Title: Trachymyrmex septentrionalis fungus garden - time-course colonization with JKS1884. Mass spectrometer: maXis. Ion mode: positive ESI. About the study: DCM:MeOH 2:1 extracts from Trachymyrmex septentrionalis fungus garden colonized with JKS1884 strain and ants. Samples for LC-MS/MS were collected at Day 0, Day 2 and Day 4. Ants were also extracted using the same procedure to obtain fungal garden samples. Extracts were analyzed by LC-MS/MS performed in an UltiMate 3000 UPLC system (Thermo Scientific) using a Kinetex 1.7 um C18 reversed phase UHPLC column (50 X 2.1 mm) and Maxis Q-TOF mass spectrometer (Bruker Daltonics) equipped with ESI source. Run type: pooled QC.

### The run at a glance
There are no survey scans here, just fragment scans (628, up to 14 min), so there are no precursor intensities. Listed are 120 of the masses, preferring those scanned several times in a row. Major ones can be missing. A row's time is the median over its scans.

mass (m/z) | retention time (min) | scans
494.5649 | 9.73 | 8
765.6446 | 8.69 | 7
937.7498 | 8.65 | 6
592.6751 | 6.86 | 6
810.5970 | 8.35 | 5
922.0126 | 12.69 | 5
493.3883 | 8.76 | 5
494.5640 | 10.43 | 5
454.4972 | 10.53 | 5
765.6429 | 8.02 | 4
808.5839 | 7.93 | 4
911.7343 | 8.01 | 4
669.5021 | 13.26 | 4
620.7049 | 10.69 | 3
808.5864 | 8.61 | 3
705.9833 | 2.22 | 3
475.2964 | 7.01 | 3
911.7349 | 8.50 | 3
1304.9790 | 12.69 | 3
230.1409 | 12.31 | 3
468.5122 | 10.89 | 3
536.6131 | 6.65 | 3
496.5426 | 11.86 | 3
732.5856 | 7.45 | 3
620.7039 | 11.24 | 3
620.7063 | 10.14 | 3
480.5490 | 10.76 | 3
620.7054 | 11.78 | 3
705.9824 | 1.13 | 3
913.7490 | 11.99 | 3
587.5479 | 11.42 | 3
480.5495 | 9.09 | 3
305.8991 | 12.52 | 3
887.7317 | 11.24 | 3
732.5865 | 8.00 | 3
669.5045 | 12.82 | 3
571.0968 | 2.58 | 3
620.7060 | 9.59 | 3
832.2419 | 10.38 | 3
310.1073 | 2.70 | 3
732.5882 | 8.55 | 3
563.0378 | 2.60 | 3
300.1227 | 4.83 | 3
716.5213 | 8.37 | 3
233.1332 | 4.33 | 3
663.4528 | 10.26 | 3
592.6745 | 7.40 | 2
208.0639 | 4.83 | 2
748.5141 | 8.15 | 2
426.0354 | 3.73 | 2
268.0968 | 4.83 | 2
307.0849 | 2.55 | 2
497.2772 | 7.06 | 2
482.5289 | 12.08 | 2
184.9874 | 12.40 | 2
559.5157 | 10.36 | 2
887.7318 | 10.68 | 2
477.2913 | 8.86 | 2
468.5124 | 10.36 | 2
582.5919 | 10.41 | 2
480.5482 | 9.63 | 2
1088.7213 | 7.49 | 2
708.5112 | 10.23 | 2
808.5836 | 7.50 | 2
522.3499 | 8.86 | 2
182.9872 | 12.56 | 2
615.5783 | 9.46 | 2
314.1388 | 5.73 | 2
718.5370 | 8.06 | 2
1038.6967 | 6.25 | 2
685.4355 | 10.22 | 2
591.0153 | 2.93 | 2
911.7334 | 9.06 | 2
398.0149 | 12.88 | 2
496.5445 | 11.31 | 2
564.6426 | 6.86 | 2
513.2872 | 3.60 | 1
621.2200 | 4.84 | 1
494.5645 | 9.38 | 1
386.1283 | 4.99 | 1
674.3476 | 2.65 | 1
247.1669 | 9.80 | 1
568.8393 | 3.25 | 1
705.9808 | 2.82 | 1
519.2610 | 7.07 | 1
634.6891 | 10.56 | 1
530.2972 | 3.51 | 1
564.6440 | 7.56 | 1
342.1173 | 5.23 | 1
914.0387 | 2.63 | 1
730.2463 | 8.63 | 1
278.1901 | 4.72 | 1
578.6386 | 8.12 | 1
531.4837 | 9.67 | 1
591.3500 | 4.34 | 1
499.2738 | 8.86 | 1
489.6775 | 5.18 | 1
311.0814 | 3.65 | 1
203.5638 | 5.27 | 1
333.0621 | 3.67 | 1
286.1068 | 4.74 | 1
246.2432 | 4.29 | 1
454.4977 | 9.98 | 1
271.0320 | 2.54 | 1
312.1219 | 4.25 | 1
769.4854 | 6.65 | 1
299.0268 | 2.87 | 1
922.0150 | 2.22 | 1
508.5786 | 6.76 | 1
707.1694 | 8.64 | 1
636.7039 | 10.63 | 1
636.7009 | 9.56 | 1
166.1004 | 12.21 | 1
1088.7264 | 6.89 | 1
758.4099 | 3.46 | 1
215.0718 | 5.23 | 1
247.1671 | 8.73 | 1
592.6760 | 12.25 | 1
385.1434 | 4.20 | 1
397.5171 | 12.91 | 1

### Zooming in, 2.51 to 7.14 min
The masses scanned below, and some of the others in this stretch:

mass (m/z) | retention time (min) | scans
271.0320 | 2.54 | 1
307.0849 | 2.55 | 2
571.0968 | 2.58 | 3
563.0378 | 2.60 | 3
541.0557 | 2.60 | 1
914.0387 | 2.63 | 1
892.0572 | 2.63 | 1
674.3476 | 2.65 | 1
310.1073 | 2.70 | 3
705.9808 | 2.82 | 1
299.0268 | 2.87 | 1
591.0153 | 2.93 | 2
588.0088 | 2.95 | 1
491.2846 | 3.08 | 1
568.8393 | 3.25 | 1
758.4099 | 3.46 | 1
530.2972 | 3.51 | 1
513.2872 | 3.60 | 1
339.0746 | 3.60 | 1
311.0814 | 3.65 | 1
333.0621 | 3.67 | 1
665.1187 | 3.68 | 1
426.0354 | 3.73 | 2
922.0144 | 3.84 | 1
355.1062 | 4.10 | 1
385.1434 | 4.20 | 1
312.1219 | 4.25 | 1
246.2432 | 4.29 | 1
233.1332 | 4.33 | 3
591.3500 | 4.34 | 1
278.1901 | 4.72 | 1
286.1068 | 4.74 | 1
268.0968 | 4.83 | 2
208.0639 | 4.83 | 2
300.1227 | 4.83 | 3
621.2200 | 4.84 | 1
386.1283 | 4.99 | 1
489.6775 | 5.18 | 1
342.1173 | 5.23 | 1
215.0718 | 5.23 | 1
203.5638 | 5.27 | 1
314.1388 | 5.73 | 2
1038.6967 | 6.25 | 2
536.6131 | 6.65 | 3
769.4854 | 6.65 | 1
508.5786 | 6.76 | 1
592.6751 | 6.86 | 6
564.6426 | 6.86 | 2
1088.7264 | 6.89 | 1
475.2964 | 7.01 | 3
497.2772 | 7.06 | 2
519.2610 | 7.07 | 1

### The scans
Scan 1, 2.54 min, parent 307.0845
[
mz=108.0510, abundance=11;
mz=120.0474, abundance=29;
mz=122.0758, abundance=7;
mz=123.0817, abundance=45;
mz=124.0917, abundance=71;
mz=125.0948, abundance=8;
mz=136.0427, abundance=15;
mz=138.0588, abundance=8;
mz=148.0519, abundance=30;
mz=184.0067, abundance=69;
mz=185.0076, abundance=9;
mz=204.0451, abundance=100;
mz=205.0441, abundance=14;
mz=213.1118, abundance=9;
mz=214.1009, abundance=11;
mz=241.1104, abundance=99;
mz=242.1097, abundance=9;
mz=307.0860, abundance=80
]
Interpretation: Likely Cc1cc(C)nc(NS(=O)(=O)c2ccc(NC=O)cc2)n1 (C13H14N4O3S, [M+H]+). Confidence 0.72. Likely class: Benzene and substituted derivatives.
Ranked candidates for C13H14N4O3S [M+H]+:
72% Cc1cc(C)nc(NS(=O)(=O)c2ccc(NC=O)cc2)n1
28% something else
Peak assignments:
307.0860 C13H15N4O3S+ (precursor)
241.1104 C13H13N4O+
205.0441 C10H9N2OS+
204.0451 C6H10N3O3S+
184.0067 C7H6NO3S+ (piece *S(=O)(=O)c1ccc(NC=O)cc1)
148.0519 C7H6N3O+
136.0427 C4H10NO2S+
123.0817 C8H11O+
120.0474 C4H10NOS+

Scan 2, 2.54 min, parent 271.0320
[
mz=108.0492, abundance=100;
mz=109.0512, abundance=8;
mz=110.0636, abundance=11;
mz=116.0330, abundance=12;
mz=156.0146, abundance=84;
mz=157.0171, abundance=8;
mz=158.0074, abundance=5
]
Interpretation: [M+H]+ of C9H10N4O2S2: sulfamethizole, Cc1nnc(NS(=O)(=O)c2ccc(N)cc2)s1.

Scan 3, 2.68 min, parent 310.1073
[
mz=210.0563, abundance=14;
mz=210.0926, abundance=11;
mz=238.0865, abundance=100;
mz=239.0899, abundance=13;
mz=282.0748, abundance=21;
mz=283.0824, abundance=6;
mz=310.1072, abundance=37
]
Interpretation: Tentative composition C18H16NO4+. Confidence 0.58.
Peak assignments:
310.1072 C18H16NO4+ (precursor)
238.0865 C15H12NO2+
210.0926 C14H12NO+
210.0563 C13H8NO2+

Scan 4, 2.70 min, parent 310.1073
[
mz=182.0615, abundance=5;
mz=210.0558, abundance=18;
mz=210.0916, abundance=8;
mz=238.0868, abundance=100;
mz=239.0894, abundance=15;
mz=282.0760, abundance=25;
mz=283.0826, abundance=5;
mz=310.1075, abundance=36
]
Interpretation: Tentative composition C18H16NO4+. Confidence 0.58.
Peak assignments:
310.1075 C18H16NO4+ (precursor)
282.0760 C16H12NO4+
238.0868 C15H12NO2+
210.0916 C14H12NO+
210.0558 C13H8NO2+
182.0615 C12H8NO+

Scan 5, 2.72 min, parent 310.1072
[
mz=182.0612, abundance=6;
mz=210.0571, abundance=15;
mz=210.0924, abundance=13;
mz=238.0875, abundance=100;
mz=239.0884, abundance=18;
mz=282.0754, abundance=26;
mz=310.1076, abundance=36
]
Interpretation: Tentative composition C18H16NO4+. Confidence 0.58.
Peak assignments:
310.1076 C18H16NO4+ (precursor)
238.0875 C15H12NO2+
210.0924 C14H12NO+
210.0571 C13H8NO2+
182.0612 C12H8NO+

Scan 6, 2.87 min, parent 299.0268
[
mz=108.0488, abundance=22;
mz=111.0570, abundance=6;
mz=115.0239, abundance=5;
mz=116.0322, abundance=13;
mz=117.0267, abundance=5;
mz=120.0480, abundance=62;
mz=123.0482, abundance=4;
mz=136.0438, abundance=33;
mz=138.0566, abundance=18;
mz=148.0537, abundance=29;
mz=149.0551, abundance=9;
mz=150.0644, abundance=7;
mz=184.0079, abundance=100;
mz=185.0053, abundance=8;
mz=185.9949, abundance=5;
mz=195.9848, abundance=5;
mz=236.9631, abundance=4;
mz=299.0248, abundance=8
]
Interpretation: Ion C10H11N4O3S2+, likely [M+H]+ of C10H10N4O3S2; structure open.

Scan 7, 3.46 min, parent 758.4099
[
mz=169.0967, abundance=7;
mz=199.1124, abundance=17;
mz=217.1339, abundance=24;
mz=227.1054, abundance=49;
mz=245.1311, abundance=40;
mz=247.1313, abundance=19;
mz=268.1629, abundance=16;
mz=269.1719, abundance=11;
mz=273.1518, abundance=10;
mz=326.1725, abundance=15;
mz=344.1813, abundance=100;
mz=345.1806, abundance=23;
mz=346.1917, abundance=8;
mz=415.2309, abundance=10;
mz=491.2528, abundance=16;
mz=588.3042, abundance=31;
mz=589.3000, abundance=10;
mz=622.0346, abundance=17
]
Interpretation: Ion C37H56N7O10+, likely [M+H]+ of C37H55N7O10; structure open. Confidence 0.84. Likely class: Carboxylic acids and derivatives.
Ranked candidates for C37H55N7O10 [M+H]+:
22% CC(NC(=O)C(N)C(C)C)C(=O)N1CCCC1C(=O)NC(Cc1ccccc1)C(=O)N1CCCC1C(=O)NC(CCC(=O)O)C(=O)NC(C(=O)O)C(C)C (in silico)
78% something else
Peak assignments:
491.2528 C24H35N4O7+
268.1629 C8H22N5O5+
245.1311 C14H17N2O2+
217.1339 C13H17N2O+
199.1124 C14H15O+

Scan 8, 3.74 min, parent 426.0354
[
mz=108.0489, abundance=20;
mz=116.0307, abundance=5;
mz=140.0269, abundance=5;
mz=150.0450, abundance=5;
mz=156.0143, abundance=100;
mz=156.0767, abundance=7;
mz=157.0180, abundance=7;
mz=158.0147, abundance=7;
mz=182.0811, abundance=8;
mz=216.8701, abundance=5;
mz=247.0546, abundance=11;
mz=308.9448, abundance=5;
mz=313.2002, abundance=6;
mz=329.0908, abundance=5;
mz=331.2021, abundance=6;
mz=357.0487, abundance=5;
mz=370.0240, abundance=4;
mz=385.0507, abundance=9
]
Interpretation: Ion C15H16N5O4S3+, likely [M+H]+ of C15H15N5O4S3; structure open. Confidence 0.93. Likely class: Benzene and substituted derivatives. A better scan would help confirm this.
Ranked candidates for C15H15N5O4S3 [M+H]+:
20% Cc1nnc(NS(=O)(=O)c2ccc(NS(=O)(=O)c3ccc(N)cc3)cc2)s1 (in silico)
80% something else
Peak assignments:
247.0546 C12H11N2O2S+
156.0767 C6H10N3O2+
108.0489 C3H10NOS+

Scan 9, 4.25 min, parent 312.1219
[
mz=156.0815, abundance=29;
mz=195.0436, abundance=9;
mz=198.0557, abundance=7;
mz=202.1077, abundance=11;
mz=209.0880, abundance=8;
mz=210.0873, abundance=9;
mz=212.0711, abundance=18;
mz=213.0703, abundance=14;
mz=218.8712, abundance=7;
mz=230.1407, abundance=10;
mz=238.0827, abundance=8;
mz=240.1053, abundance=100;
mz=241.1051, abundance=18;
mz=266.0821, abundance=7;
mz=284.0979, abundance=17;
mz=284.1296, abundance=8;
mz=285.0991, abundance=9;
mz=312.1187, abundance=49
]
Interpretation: Ion C18H18NO4+, likely [M+H]+ of C18H17NO4; structure open. Much of the strong signal is not assigned to this ion.

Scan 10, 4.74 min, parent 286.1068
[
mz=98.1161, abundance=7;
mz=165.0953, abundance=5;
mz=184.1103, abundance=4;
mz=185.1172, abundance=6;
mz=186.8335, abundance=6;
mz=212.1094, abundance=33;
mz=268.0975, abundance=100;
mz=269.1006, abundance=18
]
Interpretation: Likely Coumarin 343, O=C(O)c1cc2cc3c4c(c2oc1=O)CCCN4CCC3 (C16H15NO4, [M+H]+). Confidence 0.82. Likely class: Coumarins and derivatives.
Ranked candidates for C16H15NO4 [M+H]+:
82% Coumarin 343, O=C(O)c1cc2cc3c4c(c2oc1=O)CCCN4CCC3
18% something else
Peak assignments:
268.0975 C16H14NO3+
212.1094 C14H14NO+

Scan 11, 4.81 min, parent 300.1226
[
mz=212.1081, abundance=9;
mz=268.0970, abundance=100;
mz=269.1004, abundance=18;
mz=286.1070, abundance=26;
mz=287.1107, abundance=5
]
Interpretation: Ion C17H18NO4+, likely [M+H]+ of C17H17NO4; structure open. Confidence 1.00. Likely class: Coumarins and derivatives.
Ranked candidates for C17H17NO4 [M+H]+:
20% COC(=O)c1cc2cc3c4c(c2oc1=O)CCCN4CCC3 (in silico)
80% something else
Peak assignments:
286.1070 C16H16NO4+
268.0970 C16H14NO3+
212.1081 C14H14NO+

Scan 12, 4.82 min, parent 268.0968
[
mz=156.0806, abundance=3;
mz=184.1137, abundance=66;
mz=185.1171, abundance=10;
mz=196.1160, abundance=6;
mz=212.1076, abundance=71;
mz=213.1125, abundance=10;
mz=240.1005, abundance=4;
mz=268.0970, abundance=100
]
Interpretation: Composition C16H14NO3+; not identified further. Confidence 0.99. Likely class: Coumarins and derivatives.
Peak assignments:
268.0970 C16H14NO3+ (precursor)
212.1076 C14H14NO+
184.1137 C13H14N+
156.0806 C11H10N+

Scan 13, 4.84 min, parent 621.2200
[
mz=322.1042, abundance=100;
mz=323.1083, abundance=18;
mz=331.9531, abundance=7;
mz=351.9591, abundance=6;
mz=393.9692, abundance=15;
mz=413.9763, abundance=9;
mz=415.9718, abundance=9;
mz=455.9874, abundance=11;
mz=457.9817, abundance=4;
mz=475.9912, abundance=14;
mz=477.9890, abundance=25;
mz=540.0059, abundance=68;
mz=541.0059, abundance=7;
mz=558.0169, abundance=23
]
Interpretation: Comes out with scan 11, and the two masses fit one molecule, C17H17NO4, as [M+H]+ there and [2M+Na]+ here. That would make the ion C34H34N2NaO8+.

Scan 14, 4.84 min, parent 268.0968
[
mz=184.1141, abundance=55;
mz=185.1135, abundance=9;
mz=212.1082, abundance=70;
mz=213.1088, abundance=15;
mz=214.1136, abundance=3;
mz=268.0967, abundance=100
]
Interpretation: Tentative formulas, best first: C16H14NO3+, score 0.69. The first would be C16H13NO3 as [M+H]+. If C16H14NO3+: fragment formulas: 212.1082 C14H14NO+, 184.1141 C13H14N+.

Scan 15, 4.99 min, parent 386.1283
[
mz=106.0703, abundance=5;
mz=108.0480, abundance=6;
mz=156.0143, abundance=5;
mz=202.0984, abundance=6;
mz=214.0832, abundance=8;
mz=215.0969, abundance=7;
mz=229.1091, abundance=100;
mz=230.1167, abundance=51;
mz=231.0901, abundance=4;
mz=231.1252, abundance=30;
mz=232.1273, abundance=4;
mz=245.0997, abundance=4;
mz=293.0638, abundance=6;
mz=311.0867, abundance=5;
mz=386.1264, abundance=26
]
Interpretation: Ion C18H20N5O3S+, likely [M+H]+ of C18H19N5O3S; structure open. Confidence 0.96. Likely class: Benzene and substituted derivatives.
Ranked candidates for C18H19N5O3S [M+H]+:
11% Nc1ccc(S(=O)(=O)Nc2nc3ccccc3nc2N2CCOCC2)cc1
89% something else
Peak assignments:
386.1264 C18H20N5O3S+ (precursor)
311.0867 C17H15N2O2S+
245.0997 C15H17OS+
231.1252 C12H15N4O+
230.1167 C12H14N4O+•
229.1091 C12H13N4O+
215.0969 C8H15N4OS+
202.0984 C11H12N3O+
108.0480 C3H10NOS+

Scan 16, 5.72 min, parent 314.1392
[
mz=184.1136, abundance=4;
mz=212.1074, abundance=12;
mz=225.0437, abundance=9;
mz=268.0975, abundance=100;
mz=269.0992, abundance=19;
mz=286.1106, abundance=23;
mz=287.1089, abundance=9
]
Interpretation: Losses from the precursor: C2H4 to 286.1106. Tentative formulas, best first: C18H20NO4+, score 0.76. If C18H20NO4+: assigned ions: 286.1106 C16H16NO4+, 268.0975 C16H14NO3+, 212.1074 C14H14NO+, 184.1136 C13H14N+.

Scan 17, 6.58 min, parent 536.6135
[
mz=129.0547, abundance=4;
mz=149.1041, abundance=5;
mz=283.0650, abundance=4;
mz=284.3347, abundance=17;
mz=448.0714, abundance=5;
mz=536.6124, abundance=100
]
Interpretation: Tentative composition C37H78N+. A better scan would help confirm this.

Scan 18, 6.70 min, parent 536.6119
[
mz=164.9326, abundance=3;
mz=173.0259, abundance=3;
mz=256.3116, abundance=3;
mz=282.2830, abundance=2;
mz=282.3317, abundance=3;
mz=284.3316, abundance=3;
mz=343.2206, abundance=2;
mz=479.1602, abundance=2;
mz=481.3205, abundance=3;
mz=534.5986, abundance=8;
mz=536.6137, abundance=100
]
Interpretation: Tentative composition C37H78N+.

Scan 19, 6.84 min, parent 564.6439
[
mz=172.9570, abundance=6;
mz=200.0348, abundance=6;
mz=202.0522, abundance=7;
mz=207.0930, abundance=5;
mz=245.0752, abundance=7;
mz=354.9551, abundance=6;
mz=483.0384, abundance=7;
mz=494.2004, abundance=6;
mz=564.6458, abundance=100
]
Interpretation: Tentative composition C39H82N+. A better scan would help confirm this.

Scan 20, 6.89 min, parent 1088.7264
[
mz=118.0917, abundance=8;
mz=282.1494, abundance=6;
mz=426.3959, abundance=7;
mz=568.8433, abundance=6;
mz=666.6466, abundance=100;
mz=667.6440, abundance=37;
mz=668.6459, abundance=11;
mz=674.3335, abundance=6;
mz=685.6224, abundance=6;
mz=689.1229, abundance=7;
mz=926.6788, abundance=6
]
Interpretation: Tentative composition C54H107NO18P+. Confidence 0.73. Likely class: Sphingolipids.
Ranked candidates for C54H106NO18P [M+H]+:
13% MIPC t18:0/24:0, CCCCCCCCCCCCCCCCCCCCCCC(O)C(=O)NC(COP(=O)(O)OC1C(O)C(O)C(O)C(O)C1OC1OC(CO)C(O)C(O)C1O)C(O)C(O)CCCCCCCCCCCCCC
87% something else
Peak assignments:
426.3959 C26H52NO3+

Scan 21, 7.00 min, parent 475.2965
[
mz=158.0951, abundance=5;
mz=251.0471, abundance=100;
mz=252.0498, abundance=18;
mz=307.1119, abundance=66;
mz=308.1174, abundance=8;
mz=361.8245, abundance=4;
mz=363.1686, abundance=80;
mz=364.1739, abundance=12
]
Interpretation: Ion C28H44O4P+, likely [M+H]+ of C28H43O4P; structure open. Confidence 0.89. Likely class: Organic phosphoric acids and derivatives.
Peak assignments:
307.1119 C16H20O4P+
251.0471 C12H12O4P+

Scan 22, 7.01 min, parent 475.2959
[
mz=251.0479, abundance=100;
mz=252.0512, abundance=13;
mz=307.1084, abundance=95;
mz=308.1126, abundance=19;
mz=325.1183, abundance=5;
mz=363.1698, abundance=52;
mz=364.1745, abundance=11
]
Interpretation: Tentative composition C28H44O4P+. A better scan would help confirm this.

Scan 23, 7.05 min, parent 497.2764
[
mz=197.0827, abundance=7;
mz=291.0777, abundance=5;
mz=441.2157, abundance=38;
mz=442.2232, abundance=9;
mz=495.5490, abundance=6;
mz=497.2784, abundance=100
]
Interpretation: Appears at about the same time as scan 21, and together they fit one molecule, C28H43O4P, as [M+H]+ there and [M+Na]+ here. The ion is then C28H43NaO4P+.

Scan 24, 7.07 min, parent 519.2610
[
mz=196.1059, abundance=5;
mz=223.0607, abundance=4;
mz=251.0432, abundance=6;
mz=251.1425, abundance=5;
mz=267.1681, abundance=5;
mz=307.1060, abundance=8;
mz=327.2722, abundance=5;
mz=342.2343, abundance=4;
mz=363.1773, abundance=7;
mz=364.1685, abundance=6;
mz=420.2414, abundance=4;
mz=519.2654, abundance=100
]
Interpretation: Elutes with scan 21, and the two masses fit one molecule, C28H43O4P, as [M+H]+ there and [M+2Na-H]+ here. Going by this scan only: Tentative composition C24H40N4NaO5S+. This ion alone may not settle the call. Confidence 0.65.
Peak assignments:
519.2654 C24H40N4NaO5S+ (precursor)
327.2722 C20H39OS+
196.1059 C7H15N3NaO2+

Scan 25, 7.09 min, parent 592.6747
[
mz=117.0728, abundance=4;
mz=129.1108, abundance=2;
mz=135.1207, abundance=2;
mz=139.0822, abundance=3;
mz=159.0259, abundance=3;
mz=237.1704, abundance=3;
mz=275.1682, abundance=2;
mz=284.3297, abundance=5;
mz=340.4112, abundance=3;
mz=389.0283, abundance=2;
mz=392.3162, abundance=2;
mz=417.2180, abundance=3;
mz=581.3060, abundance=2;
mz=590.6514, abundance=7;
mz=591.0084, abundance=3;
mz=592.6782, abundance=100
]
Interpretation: Tentative composition C41H86N+. A better scan would help confirm this.

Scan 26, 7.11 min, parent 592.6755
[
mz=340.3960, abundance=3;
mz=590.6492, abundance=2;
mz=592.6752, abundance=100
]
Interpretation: Tentative composition C41H86N+. A better scan would help confirm this. Confidence 0.78.
Ranked candidates:
8% butyl-methyl-dioctadecylazanium, CCCCCCCCCCCCCCCCCC[N+](C)(CCCC)CCCCCCCCCCCCCCCCCC as [M]+
3% CCCCCCCCCCCCCCCC(C)(C)N(CCCCC)C(C)(C)CCCCCCCCCCCCCCC as [M+H]+
89% something else
Peak assignments:
592.6752 C41H86N+ (precursor)
340.3960 C23H50N+

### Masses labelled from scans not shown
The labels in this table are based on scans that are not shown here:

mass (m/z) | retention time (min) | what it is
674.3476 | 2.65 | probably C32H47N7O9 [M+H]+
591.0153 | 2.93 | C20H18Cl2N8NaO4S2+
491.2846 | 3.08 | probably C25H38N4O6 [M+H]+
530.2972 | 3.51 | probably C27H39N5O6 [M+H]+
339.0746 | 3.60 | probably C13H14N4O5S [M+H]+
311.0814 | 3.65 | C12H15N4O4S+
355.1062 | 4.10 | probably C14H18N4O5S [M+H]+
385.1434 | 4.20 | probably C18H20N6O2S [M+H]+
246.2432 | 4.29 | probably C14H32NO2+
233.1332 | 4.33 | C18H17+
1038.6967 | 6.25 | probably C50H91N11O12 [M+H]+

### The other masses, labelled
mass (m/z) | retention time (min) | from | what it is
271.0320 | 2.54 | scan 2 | likely sulfamethizole, C9H10N4O2S2 [M+H]+, often an added standard
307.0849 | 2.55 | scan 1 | likely Cc1cc(C)nc(NS(=O)(=O)c2ccc(NC=O)cc2)n1, C13H14N4O3S [M+H]+
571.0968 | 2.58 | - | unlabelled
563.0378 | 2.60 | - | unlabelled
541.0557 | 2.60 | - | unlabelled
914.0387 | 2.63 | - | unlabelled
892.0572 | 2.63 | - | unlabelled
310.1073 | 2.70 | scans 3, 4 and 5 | tentatively C18H16NO4+
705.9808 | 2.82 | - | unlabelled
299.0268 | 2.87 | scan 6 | probably C10H10N4O3S2 [M+H]+
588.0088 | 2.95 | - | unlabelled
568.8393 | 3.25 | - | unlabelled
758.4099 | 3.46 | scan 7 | probably C37H55N7O10 [M+H]+
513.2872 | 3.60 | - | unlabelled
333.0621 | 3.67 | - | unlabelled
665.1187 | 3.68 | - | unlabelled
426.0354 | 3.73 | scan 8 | probably C15H15N5O4S3 [M+H]+
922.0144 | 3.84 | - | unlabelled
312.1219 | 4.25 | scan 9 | probably C18H17NO4 [M+H]+ (the spectrum may be mixed)
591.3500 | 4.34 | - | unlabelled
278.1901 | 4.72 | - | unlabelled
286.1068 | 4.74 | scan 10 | likely Coumarin 343, C16H15NO4 [M+H]+, usually a lab contaminant
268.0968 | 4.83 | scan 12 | C16H14NO3+
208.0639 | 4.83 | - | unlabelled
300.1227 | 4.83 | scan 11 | probably C17H17NO4 [M+H]+
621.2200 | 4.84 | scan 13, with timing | probably [2M+Na]+ of the molecule that gives 300.1227 (C17H17NO4)
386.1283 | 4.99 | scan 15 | probably C18H19N5O3S [M+H]+
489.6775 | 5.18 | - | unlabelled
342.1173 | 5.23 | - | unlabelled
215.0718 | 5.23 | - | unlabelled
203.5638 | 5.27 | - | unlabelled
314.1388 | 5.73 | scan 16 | unlabelled
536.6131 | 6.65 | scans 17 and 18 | tentatively C37H78N+
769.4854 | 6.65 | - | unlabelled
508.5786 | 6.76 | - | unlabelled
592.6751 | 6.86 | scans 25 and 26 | tentatively C41H86N+
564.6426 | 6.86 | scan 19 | tentatively C39H82N+
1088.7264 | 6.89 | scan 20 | tentatively C54H107NO18P+
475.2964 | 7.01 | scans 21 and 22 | probably C28H43O4P [M+H]+
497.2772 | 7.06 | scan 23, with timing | probably [M+Na]+ of the molecule that gives 475.2964 (C28H43O4P)
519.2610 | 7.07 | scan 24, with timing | tentatively C24H40N4NaO5S+, though it may just be [M+2Na-H]+ of the molecule that gives 475.2964 (C28H43O4P)

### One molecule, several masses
- At 4.83 min, 2 masses probably come from one molecule, C17H17NO4: 300.1227 [M+H]+ and 621.2200 [2M+Na]+.
- At 7.01 min, 2 masses probably come from one molecule, C28H43O4P: 475.2964 [M+H]+ and 497.2772 [M+Na]+.